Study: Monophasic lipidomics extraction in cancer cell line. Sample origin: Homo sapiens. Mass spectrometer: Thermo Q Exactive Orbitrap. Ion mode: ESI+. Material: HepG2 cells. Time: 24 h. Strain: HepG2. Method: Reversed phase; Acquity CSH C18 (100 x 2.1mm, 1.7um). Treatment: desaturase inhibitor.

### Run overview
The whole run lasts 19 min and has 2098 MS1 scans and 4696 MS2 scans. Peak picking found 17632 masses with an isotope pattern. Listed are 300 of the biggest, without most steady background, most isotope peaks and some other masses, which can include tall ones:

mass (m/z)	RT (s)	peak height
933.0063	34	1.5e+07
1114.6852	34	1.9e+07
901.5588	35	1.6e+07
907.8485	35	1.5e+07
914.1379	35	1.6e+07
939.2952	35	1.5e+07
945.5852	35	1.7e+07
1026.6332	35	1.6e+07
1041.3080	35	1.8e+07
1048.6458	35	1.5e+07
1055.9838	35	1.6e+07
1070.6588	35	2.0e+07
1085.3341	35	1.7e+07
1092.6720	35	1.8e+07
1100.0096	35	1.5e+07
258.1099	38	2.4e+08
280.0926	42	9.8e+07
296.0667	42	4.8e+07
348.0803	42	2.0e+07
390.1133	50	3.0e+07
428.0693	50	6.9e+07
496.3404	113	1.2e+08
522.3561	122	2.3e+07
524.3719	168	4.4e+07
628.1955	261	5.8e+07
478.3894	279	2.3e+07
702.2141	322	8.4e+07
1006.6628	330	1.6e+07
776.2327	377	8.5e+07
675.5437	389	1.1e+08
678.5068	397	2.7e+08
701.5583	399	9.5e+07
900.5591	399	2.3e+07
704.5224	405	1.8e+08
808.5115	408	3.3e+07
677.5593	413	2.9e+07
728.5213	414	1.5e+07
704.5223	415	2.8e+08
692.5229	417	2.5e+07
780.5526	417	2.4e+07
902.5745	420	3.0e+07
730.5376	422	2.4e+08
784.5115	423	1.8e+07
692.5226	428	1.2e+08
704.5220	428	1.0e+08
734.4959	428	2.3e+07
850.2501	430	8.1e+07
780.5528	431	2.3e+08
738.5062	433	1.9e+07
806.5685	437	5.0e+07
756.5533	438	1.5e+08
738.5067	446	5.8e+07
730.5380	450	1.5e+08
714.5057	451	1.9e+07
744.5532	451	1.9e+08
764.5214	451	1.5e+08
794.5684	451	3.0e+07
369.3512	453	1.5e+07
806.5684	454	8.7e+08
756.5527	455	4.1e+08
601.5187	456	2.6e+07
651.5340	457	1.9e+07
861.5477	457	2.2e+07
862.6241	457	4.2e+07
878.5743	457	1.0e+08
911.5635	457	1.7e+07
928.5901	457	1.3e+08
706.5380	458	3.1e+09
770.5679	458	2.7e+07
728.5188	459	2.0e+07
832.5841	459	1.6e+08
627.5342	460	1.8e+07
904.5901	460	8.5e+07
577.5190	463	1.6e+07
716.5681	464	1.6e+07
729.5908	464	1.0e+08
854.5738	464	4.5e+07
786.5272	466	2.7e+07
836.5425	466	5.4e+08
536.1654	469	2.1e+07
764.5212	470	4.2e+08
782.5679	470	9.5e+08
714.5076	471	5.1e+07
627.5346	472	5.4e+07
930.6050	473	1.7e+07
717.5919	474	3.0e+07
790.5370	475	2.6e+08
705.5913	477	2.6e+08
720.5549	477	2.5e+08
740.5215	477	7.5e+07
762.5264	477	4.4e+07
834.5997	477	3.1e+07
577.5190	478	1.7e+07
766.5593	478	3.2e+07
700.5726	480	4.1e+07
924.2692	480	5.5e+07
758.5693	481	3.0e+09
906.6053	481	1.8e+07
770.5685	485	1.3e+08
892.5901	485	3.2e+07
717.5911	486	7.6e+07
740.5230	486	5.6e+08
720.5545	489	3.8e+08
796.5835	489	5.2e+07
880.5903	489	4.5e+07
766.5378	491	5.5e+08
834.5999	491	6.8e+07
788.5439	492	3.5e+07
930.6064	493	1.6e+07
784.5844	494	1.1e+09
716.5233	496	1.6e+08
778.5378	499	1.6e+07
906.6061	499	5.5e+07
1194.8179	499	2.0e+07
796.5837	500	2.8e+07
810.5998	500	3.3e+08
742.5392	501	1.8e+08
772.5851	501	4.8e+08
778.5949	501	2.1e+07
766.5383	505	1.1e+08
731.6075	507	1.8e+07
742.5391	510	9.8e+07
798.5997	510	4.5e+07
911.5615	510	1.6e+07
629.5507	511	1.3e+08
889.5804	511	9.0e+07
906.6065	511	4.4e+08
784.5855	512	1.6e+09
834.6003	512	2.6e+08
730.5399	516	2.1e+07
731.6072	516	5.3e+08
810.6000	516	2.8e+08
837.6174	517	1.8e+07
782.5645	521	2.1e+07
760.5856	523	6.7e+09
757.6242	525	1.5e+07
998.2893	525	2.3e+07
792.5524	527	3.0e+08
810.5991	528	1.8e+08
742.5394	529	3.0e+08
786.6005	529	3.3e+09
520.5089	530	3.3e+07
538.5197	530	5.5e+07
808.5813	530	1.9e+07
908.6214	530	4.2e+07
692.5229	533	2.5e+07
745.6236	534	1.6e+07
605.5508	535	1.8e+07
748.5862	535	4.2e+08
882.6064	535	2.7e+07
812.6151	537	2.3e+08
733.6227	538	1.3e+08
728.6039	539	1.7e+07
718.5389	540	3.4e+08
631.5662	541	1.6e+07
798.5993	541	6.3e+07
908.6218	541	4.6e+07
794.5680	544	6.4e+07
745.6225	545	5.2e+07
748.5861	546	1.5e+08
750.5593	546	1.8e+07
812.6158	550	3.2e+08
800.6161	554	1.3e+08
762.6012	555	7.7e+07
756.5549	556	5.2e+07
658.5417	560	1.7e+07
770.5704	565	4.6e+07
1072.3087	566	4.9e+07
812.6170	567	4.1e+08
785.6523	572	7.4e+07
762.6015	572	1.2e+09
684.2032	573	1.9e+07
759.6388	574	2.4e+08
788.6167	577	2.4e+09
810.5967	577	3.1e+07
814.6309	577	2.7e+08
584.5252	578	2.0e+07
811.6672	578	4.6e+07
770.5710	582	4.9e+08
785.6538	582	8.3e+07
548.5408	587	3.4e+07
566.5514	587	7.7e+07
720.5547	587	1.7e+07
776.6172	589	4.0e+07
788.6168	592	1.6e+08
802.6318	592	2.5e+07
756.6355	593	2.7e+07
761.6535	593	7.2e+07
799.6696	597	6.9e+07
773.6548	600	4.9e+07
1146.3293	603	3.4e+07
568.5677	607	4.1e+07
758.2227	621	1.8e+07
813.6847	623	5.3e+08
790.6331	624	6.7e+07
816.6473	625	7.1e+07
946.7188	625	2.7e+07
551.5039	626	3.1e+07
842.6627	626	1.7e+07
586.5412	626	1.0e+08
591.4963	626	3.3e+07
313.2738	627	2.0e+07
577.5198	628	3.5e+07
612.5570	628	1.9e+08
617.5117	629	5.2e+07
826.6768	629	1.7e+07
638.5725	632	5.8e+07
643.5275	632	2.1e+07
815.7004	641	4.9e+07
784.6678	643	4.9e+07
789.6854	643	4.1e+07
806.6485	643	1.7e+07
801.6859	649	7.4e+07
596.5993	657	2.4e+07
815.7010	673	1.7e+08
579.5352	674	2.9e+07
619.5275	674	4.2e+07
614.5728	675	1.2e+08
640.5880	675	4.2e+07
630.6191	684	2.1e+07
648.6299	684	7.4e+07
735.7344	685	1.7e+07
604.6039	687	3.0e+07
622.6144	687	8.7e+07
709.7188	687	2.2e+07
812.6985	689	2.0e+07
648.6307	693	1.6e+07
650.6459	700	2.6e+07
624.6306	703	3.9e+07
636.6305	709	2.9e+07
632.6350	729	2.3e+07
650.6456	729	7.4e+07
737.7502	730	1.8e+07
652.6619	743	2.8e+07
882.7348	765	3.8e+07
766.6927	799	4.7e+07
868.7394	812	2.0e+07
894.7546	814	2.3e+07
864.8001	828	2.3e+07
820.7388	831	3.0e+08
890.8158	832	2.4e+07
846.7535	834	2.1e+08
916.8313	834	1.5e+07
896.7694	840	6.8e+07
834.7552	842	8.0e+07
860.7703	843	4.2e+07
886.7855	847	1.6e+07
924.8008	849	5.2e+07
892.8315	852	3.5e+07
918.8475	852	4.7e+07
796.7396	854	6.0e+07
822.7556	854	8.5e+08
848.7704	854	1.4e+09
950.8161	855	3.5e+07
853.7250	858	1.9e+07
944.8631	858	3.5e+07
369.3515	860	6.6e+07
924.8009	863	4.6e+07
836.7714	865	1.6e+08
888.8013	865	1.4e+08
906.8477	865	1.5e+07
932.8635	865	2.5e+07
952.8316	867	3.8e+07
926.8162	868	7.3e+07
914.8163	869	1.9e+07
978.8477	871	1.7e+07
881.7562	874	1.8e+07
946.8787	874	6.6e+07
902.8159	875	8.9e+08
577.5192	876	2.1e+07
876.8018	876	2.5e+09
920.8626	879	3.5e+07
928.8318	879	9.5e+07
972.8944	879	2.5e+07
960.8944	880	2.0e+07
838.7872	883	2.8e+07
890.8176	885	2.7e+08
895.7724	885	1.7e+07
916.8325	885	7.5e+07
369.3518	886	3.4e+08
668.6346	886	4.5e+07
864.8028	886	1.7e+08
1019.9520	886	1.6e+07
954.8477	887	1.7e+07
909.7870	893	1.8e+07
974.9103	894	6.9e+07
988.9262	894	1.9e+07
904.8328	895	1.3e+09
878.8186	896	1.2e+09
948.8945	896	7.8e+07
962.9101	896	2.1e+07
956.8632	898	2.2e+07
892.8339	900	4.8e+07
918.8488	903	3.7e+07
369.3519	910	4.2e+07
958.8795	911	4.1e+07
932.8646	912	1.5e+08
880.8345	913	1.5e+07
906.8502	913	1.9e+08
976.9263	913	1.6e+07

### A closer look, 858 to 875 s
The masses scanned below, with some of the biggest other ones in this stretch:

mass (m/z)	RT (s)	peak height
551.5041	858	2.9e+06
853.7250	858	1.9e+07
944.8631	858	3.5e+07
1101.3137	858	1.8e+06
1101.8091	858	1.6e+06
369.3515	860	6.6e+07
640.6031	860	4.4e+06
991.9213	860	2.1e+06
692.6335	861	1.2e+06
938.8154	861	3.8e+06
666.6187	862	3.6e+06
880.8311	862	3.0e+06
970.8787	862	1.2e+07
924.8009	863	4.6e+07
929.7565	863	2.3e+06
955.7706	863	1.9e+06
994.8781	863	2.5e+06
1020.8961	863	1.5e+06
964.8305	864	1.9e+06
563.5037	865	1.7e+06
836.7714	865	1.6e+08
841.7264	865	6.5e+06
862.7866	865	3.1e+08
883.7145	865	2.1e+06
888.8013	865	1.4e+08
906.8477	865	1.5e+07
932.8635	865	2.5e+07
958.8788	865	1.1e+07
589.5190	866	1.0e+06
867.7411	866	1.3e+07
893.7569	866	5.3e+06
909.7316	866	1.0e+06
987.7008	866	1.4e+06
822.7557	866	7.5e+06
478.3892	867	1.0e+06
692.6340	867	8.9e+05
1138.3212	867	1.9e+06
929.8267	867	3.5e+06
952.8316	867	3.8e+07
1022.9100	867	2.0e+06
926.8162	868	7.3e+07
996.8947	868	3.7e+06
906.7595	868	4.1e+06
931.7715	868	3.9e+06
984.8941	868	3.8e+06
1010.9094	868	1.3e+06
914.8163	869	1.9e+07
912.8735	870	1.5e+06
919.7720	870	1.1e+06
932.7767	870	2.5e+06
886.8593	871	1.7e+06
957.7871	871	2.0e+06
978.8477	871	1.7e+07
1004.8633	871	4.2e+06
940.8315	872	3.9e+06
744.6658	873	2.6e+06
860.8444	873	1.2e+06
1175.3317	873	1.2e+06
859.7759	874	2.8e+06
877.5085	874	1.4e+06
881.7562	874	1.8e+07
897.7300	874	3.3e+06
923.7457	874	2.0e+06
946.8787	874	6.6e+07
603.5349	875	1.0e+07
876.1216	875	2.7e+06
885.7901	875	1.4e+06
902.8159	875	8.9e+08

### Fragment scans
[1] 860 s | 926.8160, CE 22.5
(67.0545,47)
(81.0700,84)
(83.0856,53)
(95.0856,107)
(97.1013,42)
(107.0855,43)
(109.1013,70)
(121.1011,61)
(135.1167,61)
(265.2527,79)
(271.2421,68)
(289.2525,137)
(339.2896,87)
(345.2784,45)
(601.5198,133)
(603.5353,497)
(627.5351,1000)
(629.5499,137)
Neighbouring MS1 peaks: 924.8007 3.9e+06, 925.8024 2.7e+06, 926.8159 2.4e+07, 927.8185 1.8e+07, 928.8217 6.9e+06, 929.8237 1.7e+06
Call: triacylglycerol; TG 56:5; C59H104O6; [M+NH4]+. Only the total of carbons and double bonds is known.
Peaks:
  67.0545: C5H7+
  81.0700: C6H9+
  83.0856: C6H11+
  95.0856: C7H11+
  97.1013: C7H13+
  107.0855: C8H11+
  109.1013: C8H13+
  121.1011: C9H13+
  135.1167: C10H15+
  265.2527: C18H33O+
  271.2421: C20H31+
  289.2525: C20H33O+
  339.2896: C21H39O3+
  345.2784: C23H37O2+
  601.5198: C39H69O4+
  603.5353: C39H71O4+
  627.5351: C41H71O4+
  629.5499: C41H73O4+

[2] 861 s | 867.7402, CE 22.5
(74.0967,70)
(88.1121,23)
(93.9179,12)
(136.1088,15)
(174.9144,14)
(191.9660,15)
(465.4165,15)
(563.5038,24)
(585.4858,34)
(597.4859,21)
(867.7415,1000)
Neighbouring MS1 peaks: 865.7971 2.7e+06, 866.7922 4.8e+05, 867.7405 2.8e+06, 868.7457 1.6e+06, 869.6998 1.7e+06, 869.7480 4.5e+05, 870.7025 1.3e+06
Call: Composition C54H100NaO6+; not identified further. This ion alone may not settle the call.

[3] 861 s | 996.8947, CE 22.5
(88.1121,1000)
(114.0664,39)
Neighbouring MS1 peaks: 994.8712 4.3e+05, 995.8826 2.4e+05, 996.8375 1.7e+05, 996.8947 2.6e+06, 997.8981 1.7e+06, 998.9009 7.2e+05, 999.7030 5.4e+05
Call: Best ion formula, uncertain: C64H118NO6+. A better scan would help confirm this. Confidence 0.70.

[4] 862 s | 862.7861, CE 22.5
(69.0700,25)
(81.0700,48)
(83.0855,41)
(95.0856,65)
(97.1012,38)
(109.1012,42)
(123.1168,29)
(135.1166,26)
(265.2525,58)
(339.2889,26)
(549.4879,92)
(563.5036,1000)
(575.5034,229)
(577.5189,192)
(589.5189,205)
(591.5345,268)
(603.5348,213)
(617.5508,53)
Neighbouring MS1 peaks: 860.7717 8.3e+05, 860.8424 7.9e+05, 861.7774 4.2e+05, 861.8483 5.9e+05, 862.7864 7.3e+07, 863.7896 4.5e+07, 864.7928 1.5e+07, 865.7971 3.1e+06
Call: Comes out with scan 2, and the two masses fit one molecule, C54H100O6, as [M+Na]+ there and [M+NH4]+ here. triacylglycerol; TG 51:2; C54H100O6; [M+NH4]+. Sum composition; the individual chains are not resolved.
Peaks:
  81.0700: C6H9+
  83.0855: C6H11+
  95.0856: C7H11+
  109.1012: C8H13+
  265.2525: C18H33O+
  549.4879: C35H65O4+
  563.5036: C36H67O4+
  575.5034: C37H67O4+
  577.5189: C37H69O4+
  589.5189: C38H69O4+
  591.5345: C38H71O4+
  603.5348: C39H71O4+
  617.5508: C40H73O4+

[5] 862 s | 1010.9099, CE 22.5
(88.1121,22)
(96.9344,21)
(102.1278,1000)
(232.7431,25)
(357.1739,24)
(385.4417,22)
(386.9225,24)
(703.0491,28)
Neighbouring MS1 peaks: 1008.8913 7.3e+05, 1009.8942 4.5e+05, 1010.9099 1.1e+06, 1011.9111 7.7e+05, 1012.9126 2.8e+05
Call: Best ion formula, uncertain: C65H120NO6+. Confidence 0.59.

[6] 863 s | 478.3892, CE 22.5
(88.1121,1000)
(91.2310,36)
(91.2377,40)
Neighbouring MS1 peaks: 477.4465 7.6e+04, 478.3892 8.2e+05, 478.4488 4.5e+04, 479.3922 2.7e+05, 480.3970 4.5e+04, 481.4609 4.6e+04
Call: Composition C29H52NO4+; not identified further. A better scan would help confirm this. Confidence 0.95.
Peaks:
  88.1121: C5H14N+

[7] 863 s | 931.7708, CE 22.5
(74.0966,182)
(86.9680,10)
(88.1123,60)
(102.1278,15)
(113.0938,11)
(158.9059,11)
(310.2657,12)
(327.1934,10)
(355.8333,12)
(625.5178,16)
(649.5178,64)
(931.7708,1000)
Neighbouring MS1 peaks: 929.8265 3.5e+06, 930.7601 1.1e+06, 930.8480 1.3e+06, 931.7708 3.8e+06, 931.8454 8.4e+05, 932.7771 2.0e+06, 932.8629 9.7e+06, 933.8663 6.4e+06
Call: Elutes with scan 1, and the two masses fit one molecule, C59H104O6, as [M+NH4]+ there and [M+Na]+ here. So this ion is probably C59H104NaO6+.

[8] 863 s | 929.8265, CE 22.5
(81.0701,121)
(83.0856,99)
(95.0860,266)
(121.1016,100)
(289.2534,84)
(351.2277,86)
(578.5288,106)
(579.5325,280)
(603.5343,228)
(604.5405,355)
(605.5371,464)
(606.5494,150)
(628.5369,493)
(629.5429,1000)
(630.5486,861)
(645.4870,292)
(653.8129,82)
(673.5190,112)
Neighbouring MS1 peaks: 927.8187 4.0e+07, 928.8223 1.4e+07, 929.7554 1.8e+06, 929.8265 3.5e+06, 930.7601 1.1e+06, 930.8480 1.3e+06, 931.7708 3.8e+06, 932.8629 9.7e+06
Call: Composition C58H109N2O6+; not identified further. This ion alone may not settle the call. Confidence 0.96.
Peaks:
  81.0701: C6H9+
  83.0856: C6H11+
  95.0860: C7H11+
  121.1016: C9H13+
  289.2534: C20H33O+
  351.2277: C19H31N2O4+
  579.5325: C37H71O4+
  605.5371: C38H71NO4+•
  629.5429: C36H73N2O6+
  630.5486: C40H72NO4+

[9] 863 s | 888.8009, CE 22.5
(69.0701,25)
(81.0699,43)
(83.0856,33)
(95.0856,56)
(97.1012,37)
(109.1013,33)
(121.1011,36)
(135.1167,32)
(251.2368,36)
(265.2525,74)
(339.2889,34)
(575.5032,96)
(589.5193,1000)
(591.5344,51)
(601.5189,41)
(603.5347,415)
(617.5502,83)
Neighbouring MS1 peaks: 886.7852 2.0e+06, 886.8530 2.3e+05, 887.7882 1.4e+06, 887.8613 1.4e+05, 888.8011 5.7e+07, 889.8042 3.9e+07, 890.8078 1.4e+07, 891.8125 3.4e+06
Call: [M+NH4]+ of TG 53:3, C56H102O6 (rule-based lipid annotation).
Peaks:
  81.0699: C6H9+
  95.0856: C7H11+
  265.2525: C18H33O+
  575.5032: C37H67O4+
  589.5193: C38H69O4+
  591.5344: C38H71O4+
  601.5189: C39H69O4+
  603.5347: C39H71O4+
  617.5502: C40H73O4+

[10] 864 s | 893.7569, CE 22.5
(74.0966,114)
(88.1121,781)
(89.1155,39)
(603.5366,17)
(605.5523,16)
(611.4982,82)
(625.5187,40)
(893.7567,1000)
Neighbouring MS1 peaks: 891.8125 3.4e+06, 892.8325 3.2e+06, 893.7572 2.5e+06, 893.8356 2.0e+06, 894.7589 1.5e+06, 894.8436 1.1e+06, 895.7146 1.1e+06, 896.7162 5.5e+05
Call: Elutes with scan 9, and the two masses fit one molecule, C56H102O6, as [M+NH4]+ there and [M+Na]+ here. So this ion is probably C56H102NaO6+.

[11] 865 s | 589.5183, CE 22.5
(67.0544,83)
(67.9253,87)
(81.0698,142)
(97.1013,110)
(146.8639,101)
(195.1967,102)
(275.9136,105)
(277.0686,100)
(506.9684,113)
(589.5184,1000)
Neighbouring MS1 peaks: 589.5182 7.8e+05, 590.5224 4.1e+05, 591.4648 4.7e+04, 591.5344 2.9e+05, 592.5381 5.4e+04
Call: Elutes with scan 4, which has this ion among its fragments, so it may be a piece broken off in the ion source. Without that clue: Best ion formula, uncertain: C38H69O4+. A better scan would help confirm this.

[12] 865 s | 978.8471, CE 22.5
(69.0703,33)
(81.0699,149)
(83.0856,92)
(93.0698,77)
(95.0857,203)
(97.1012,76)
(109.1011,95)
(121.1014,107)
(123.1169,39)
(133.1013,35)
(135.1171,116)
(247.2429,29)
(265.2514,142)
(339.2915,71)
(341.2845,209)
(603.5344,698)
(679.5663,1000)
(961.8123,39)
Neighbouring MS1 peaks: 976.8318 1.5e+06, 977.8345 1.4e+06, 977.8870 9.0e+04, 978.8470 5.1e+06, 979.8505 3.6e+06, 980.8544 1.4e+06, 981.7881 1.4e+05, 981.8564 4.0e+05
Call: triacylglycerol; TG 60:7; C63H108O6; [M+NH4]+.
Peaks:
  81.0699: C6H9+
  83.0856: C6H11+
  93.0698: C7H9+
  95.0857: C7H11+
  97.1012: C7H13+
  109.1011: C8H13+
  121.1014: C9H13+
  135.1171: C10H15+
  265.2514: C18H33O+
  341.2845: C24H37O+
  603.5344: C39H71O4+
  679.5663: C45H75O4+

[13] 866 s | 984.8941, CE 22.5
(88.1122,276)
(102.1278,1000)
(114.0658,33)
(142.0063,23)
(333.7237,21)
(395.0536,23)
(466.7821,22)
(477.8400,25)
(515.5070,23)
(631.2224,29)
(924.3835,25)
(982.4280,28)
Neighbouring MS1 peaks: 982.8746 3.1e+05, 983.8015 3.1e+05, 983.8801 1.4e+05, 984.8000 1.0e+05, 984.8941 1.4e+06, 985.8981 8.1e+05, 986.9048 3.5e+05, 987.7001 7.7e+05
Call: Best ion formula, uncertain: C63H118NO6+. A better scan would help confirm this. Confidence 0.84.

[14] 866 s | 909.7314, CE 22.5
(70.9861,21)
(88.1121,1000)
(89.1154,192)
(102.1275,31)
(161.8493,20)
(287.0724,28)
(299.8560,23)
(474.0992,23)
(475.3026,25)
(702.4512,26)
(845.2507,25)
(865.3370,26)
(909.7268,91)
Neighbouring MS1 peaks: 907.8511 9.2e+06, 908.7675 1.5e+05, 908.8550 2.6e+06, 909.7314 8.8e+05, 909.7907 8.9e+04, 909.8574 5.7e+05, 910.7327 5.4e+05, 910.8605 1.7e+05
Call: Elutes with scan 9, and the two masses fit one molecule, C56H102O6, as [M+NH4]+ there and [M+K]+ here. That would make the ion C56H102KO6+.

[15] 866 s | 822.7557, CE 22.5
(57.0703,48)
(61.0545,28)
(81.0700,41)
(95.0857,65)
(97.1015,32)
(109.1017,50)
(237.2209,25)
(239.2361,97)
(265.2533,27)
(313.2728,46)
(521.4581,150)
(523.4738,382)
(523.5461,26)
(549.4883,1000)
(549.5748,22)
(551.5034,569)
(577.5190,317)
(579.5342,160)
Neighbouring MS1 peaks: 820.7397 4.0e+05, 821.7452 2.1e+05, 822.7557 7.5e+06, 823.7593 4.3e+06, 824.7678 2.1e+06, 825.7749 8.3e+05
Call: Level 3: TG 48:1 | C51H96O6 | [M+NH4]+.
Peaks:
  57.0703: C4H9+
  81.0700: C6H9+
  95.0857: C7H11+
  109.1017: C8H13+
  239.2361: C16H31O+
  313.2728: C19H37O3+
  521.4581: C33H61O4+
  523.4738: C33H63O4+
  549.4883: C35H65O4+
  551.5034: C35H67O4+
  577.5190: C37H69O4+
  579.5342: C37H71O4+

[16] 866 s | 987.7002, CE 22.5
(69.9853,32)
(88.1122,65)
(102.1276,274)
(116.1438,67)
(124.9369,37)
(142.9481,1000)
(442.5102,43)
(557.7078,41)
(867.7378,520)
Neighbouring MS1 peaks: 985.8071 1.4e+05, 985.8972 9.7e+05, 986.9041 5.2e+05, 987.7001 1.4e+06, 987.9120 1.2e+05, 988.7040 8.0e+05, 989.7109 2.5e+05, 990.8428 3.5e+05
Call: Fragments with one fitting formula: 116.1438 C7H18N+, 102.1276 C6H16N+, 88.1122 C5H14N+. Formula: undetermined. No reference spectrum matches.

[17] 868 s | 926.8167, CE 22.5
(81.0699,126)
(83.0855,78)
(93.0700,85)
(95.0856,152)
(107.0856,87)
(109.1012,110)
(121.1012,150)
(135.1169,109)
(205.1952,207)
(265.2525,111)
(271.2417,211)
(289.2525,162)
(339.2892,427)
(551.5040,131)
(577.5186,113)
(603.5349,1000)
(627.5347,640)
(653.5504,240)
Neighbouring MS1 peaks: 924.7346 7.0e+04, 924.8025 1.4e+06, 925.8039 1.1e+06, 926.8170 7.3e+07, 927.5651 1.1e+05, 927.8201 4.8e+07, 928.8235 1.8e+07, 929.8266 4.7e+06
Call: Level 3: TG 56:5 | C59H104O6 | [M+NH4]+.
Peaks:
  81.0699: C6H9+
  83.0855: C6H11+
  93.0700: C7H9+
  95.0856: C7H11+
  107.0856: C8H11+
  109.1012: C8H13+
  121.1012: C9H13+
  135.1169: C10H15+
  205.1952: C15H25+
  265.2525: C18H33O+
  271.2417: C20H31+
  289.2525: C20H33O+
  339.2892: C21H39O3+
  551.5040: C35H67O4+
  577.5186: C37H69O4+
  603.5349: C39H71O4+
  627.5347: C41H71O4+
  653.5504: C43H73O4+

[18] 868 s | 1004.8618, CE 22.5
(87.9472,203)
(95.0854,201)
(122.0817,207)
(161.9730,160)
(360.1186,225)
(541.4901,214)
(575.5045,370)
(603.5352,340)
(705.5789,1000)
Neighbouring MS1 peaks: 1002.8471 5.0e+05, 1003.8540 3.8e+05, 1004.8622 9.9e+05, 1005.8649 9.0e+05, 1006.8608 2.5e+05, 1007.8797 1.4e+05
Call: Best ion formula, uncertain: C65H114NO6+. Confidence 0.77. Likely class: Glycerolipids.
Peaks:
  95.0854: C7H11+
  575.5045: C37H67O4+
  603.5352: C39H71O4+
  705.5789: C47H77O4+

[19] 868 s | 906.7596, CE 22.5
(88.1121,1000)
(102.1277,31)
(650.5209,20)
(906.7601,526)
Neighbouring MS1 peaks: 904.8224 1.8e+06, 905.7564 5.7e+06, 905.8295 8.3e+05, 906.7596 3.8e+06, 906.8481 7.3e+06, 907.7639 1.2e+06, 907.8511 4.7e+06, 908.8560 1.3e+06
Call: Composition C57H102NaO6+; not identified further. What was isolated is the M+1 isotope of that ion. The spectrum may be mixed.

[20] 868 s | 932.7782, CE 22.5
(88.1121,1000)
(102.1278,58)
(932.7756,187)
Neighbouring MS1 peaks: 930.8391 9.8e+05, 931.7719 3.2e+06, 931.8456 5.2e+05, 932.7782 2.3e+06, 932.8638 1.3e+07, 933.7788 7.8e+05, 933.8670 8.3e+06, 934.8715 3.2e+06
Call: Composition C59H104NaO6+; not identified further. What was isolated is the M+1 isotope of that ion. The spectrum may be mixed.

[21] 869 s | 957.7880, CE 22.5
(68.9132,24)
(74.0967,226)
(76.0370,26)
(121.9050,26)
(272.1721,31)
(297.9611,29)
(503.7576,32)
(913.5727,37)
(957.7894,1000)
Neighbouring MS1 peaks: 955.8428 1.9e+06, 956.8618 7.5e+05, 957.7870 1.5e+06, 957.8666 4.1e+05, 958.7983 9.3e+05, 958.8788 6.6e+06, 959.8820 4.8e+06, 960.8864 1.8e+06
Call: Composition C61H106NaO6+; not identified further. This ion alone may not settle the call.

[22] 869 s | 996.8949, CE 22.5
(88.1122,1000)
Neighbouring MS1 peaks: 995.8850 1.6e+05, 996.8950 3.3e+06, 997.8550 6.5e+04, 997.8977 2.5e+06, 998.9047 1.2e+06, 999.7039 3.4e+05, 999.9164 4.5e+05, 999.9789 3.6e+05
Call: Best ion formula, uncertain: C64H118NO6+. Confidence 0.72.

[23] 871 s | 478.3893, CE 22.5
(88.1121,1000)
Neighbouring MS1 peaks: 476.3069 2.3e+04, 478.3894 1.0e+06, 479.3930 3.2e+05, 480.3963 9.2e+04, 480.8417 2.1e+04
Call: Composition C29H52NO4+; not identified further. Confidence 0.97.
Peaks:
  88.1121: C5H14N+

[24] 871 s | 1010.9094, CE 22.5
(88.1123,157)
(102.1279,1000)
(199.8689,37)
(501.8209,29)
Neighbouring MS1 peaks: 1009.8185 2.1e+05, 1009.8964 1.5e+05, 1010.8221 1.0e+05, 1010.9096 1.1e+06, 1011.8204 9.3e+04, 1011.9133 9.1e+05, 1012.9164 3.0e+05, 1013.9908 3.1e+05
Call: Best ion formula, uncertain: C65H120NO6+. A better scan would help confirm this. Confidence 0.70.

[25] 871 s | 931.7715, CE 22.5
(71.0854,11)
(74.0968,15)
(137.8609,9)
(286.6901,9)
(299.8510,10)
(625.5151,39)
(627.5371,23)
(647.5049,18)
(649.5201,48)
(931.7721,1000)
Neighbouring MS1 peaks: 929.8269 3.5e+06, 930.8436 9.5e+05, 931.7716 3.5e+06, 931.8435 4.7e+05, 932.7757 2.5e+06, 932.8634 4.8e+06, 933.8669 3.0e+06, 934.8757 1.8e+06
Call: Appears at about the same time as scan 1, and the two masses fit one molecule, C59H104O6, as [M+NH4]+ there and [M+Na]+ here. That would make the ion C59H104NaO6+.
Peaks:
  71.0854: C5H11+
  627.5371: C41H71O4+
  647.5049: C41H68NaO4+
  931.7721: C59H104NaO6+ (precursor)

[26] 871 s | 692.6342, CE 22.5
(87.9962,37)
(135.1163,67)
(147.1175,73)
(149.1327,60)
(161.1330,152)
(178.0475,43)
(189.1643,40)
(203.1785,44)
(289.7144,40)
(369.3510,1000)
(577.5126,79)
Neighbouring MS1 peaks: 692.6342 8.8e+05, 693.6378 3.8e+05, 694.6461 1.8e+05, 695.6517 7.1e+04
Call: Level 3: CE 20:3 | C47H78O2 | [M+NH4]+.
Peaks:
  135.1163: C10H15+
  147.1175: C11H15+
  149.1327: C11H17+
  161.1330: C12H17+
  189.1643: C14H21+
  203.1785: C15H23+
  369.3510: C27H45+

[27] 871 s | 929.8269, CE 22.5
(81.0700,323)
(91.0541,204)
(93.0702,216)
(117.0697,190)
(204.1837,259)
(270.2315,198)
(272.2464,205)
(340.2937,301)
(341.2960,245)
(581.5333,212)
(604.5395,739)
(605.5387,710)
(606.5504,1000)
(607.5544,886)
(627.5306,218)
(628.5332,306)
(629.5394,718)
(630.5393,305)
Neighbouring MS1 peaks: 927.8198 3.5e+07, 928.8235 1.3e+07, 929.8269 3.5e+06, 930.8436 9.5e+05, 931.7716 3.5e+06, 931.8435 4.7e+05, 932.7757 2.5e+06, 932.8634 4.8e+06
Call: Composition C58H109N2O6+; not identified further. This ion alone may not settle the call. Confidence 0.98.
Peaks:
  81.0700: C6H9+
  91.0541: C7H7+
  93.0702: C7H9+
  117.0697: C9H9+
  341.2960: C23H37N2+
  605.5387: C38H71NO4+•
  627.5306: C36H71N2O6+
  628.5332: C40H70NO4+
  629.5394: C40H71NO4+•

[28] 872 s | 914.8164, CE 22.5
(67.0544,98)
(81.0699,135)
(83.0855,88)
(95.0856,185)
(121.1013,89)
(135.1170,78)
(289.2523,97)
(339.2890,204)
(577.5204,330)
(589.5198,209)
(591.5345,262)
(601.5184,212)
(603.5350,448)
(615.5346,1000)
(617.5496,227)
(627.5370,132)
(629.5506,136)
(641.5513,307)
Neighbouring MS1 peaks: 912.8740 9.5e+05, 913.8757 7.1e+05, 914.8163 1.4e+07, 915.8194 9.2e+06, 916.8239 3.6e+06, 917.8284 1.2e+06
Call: [M+NH4]+ of TG 55:4, C58H104O6 (rule-based lipid annotation).
Peaks:
  67.0544: C5H7+
  81.0699: C6H9+
  83.0855: C6H11+
  95.0856: C7H11+
  121.1013: C9H13+
  135.1170: C10H15+
  289.2523: C20H33O+
  339.2890: C21H39O3+
  577.5204: C37H69O4+
  589.5198: C38H69O4+
  591.5345: C38H71O4+
  601.5184: C39H69O4+
  603.5350: C39H71O4+
  615.5346: C40H71O4+
  617.5496: C40H73O4+
  627.5370: C41H71O4+
  629.5506: C41H73O4+
  641.5513: C42H73O4+

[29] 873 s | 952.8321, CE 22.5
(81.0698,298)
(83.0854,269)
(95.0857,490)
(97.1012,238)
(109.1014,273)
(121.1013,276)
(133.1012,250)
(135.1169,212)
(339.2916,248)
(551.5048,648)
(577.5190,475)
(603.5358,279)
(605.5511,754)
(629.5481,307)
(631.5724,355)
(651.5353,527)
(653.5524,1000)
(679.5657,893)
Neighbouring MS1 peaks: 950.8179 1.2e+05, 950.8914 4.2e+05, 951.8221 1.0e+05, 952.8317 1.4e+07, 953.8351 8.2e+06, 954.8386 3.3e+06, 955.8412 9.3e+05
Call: Composition C61H110NO6+; not identified further. Confidence 0.99. Likely class: Glycerolipids.
Peaks:
  81.0698: C6H9+
  83.0854: C6H11+
  95.0857: C7H11+
  97.1012: C7H13+
  109.1014: C8H13+
  121.1013: C9H13+
  133.1012: C10H13+
  135.1169: C10H15+
  339.2916: C24H37N+•
  551.5048: C35H67O4+
  577.5190: C37H69O4+
  603.5358: C39H71O4+
  605.5511: C39H73O4+
  629.5481: C41H73O4+
  651.5353: C43H71O4+
  653.5524: C43H73O4+
  679.5657: C45H75O4+

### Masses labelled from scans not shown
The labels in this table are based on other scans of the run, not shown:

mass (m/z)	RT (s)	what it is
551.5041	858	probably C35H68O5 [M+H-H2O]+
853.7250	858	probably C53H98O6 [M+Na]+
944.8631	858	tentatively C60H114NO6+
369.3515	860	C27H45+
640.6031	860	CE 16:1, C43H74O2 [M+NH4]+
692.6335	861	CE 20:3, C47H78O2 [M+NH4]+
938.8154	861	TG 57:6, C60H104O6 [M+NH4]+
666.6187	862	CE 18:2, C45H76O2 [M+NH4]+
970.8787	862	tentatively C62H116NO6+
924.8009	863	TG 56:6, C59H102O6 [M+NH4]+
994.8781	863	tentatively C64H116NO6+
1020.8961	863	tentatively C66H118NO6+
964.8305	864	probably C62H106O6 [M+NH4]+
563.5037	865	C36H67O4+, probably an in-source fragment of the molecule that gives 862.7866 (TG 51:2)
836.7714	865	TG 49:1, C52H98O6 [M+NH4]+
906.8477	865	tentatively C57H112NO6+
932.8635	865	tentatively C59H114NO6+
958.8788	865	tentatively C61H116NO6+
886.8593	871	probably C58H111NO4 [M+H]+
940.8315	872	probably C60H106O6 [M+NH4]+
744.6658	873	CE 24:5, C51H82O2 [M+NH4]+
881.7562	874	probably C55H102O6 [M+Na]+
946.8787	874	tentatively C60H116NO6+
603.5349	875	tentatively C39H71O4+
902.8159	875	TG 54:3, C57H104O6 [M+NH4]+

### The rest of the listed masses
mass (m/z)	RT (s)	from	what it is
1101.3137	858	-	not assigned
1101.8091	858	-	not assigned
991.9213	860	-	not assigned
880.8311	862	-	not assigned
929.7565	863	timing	probably [M+Na]+ of the molecule that gives 924.8009 (TG 56:6)
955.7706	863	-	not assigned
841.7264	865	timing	probably [M+Na]+ of the molecule that gives 836.7714 (TG 49:1)
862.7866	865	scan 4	TG 51:2, C54H100O6 [M+NH4]+
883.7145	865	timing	probably [M+K]+ of the molecule that gives 862.7866 (TG 51:2)
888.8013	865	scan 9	TG 53:3, C56H102O6 [M+NH4]+
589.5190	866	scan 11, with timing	C38H69O4+, probably an in-source fragment of the molecule that gives 862.7866 (TG 51:2)
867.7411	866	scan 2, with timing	probably [M+Na]+ of the molecule that gives 862.7866 (TG 51:2)
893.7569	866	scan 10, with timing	probably [M+Na]+ of the molecule that gives 888.8013 (TG 53:3)
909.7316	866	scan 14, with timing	probably [M+K]+ of the molecule that gives 888.8013 (TG 53:3)
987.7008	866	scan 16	not assigned
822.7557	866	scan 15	TG 48:1, C51H96O6 [M+NH4]+
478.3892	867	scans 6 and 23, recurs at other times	probably C29H52NO4+ (perhaps background, or a peak's tail)
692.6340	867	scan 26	CE 20:3, C47H78O2 [M+NH4]+
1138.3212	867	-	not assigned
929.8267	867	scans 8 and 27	probably C58H109N2O6+
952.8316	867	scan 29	C61H110NO6+
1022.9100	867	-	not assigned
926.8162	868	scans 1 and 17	TG 56:5, C59H104O6 [M+NH4]+
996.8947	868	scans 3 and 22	tentatively C64H118NO6+
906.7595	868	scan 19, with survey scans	probably an isotope peak of 905.7563
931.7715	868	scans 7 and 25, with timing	probably [M+Na]+ of the molecule that gives 926.8162 (TG 56:5)
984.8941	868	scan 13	tentatively C63H118NO6+
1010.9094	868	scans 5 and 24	tentatively C65H120NO6+
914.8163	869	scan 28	TG 55:4, C58H104O6 [M+NH4]+
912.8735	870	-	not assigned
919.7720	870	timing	probably [M+Na]+ of the molecule that gives 914.8163 (TG 55:4)
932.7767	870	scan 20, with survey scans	probably an isotope peak of 931.7715
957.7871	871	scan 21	probably C61H106NaO6+
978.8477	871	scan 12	TG 60:7, C63H108O6 [M+NH4]+
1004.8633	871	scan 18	tentatively C65H114NO6+
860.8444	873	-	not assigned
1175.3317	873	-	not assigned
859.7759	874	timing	probably [M+H]+ of the molecule that gives 881.7562 (C55H102O6)
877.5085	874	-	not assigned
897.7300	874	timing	probably [M+K]+ of the molecule that gives 881.7562 (C55H102O6)
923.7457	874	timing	probably [M+K]+ of the molecule that gives 902.8159 (TG 54:3)
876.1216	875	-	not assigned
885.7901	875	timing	probably [M+H]+ of the molecule that gives 902.8159 (TG 54:3)

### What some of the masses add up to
- At 863 s, 2 masses probably come from one molecule, TG 56:6 (C59H102O6): 924.8009 [M+NH4]+ and 929.7565 [M+Na]+.
- At 865 s, 5 masses probably come from one molecule, TG 51:2 (C54H100O6): 862.7866 [M+NH4]+, 867.7411 [M+Na]+, 883.7145 [M+K]+, 563.5037 fragment and 589.5190 fragment.
- At 865 s, 3 masses probably come from one molecule, TG 53:3 (C56H102O6): 888.8013 [M+NH4]+, 893.7569 [M+Na]+ and 909.7316 [M+K]+.
- At 865 s, 2 masses probably come from one molecule, TG 49:1 (C52H98O6): 836.7714 [M+NH4]+ and 841.7264 [M+Na]+.
- At 868 s, 2 masses probably come from one molecule, TG 56:5 (C59H104O6): 926.8162 [M+NH4]+ and 931.7715 [M+Na]+.
- At 869 s, 2 masses probably come from one molecule, TG 55:4 (C58H104O6): 914.8163 [M+NH4]+ and 919.7720 [M+Na]+.
- At 874 s, 3 masses probably come from one molecule, C55H102O6: 881.7562 [M+Na]+, 859.7759 [M+H]+ and 897.7300 [M+K]+.
- At 875 s, 3 masses probably come from one molecule, TG 54:3 (C57H104O6): 902.8159 [M+NH4]+, 885.7901 [M+H]+ and 923.7457 [M+K]+.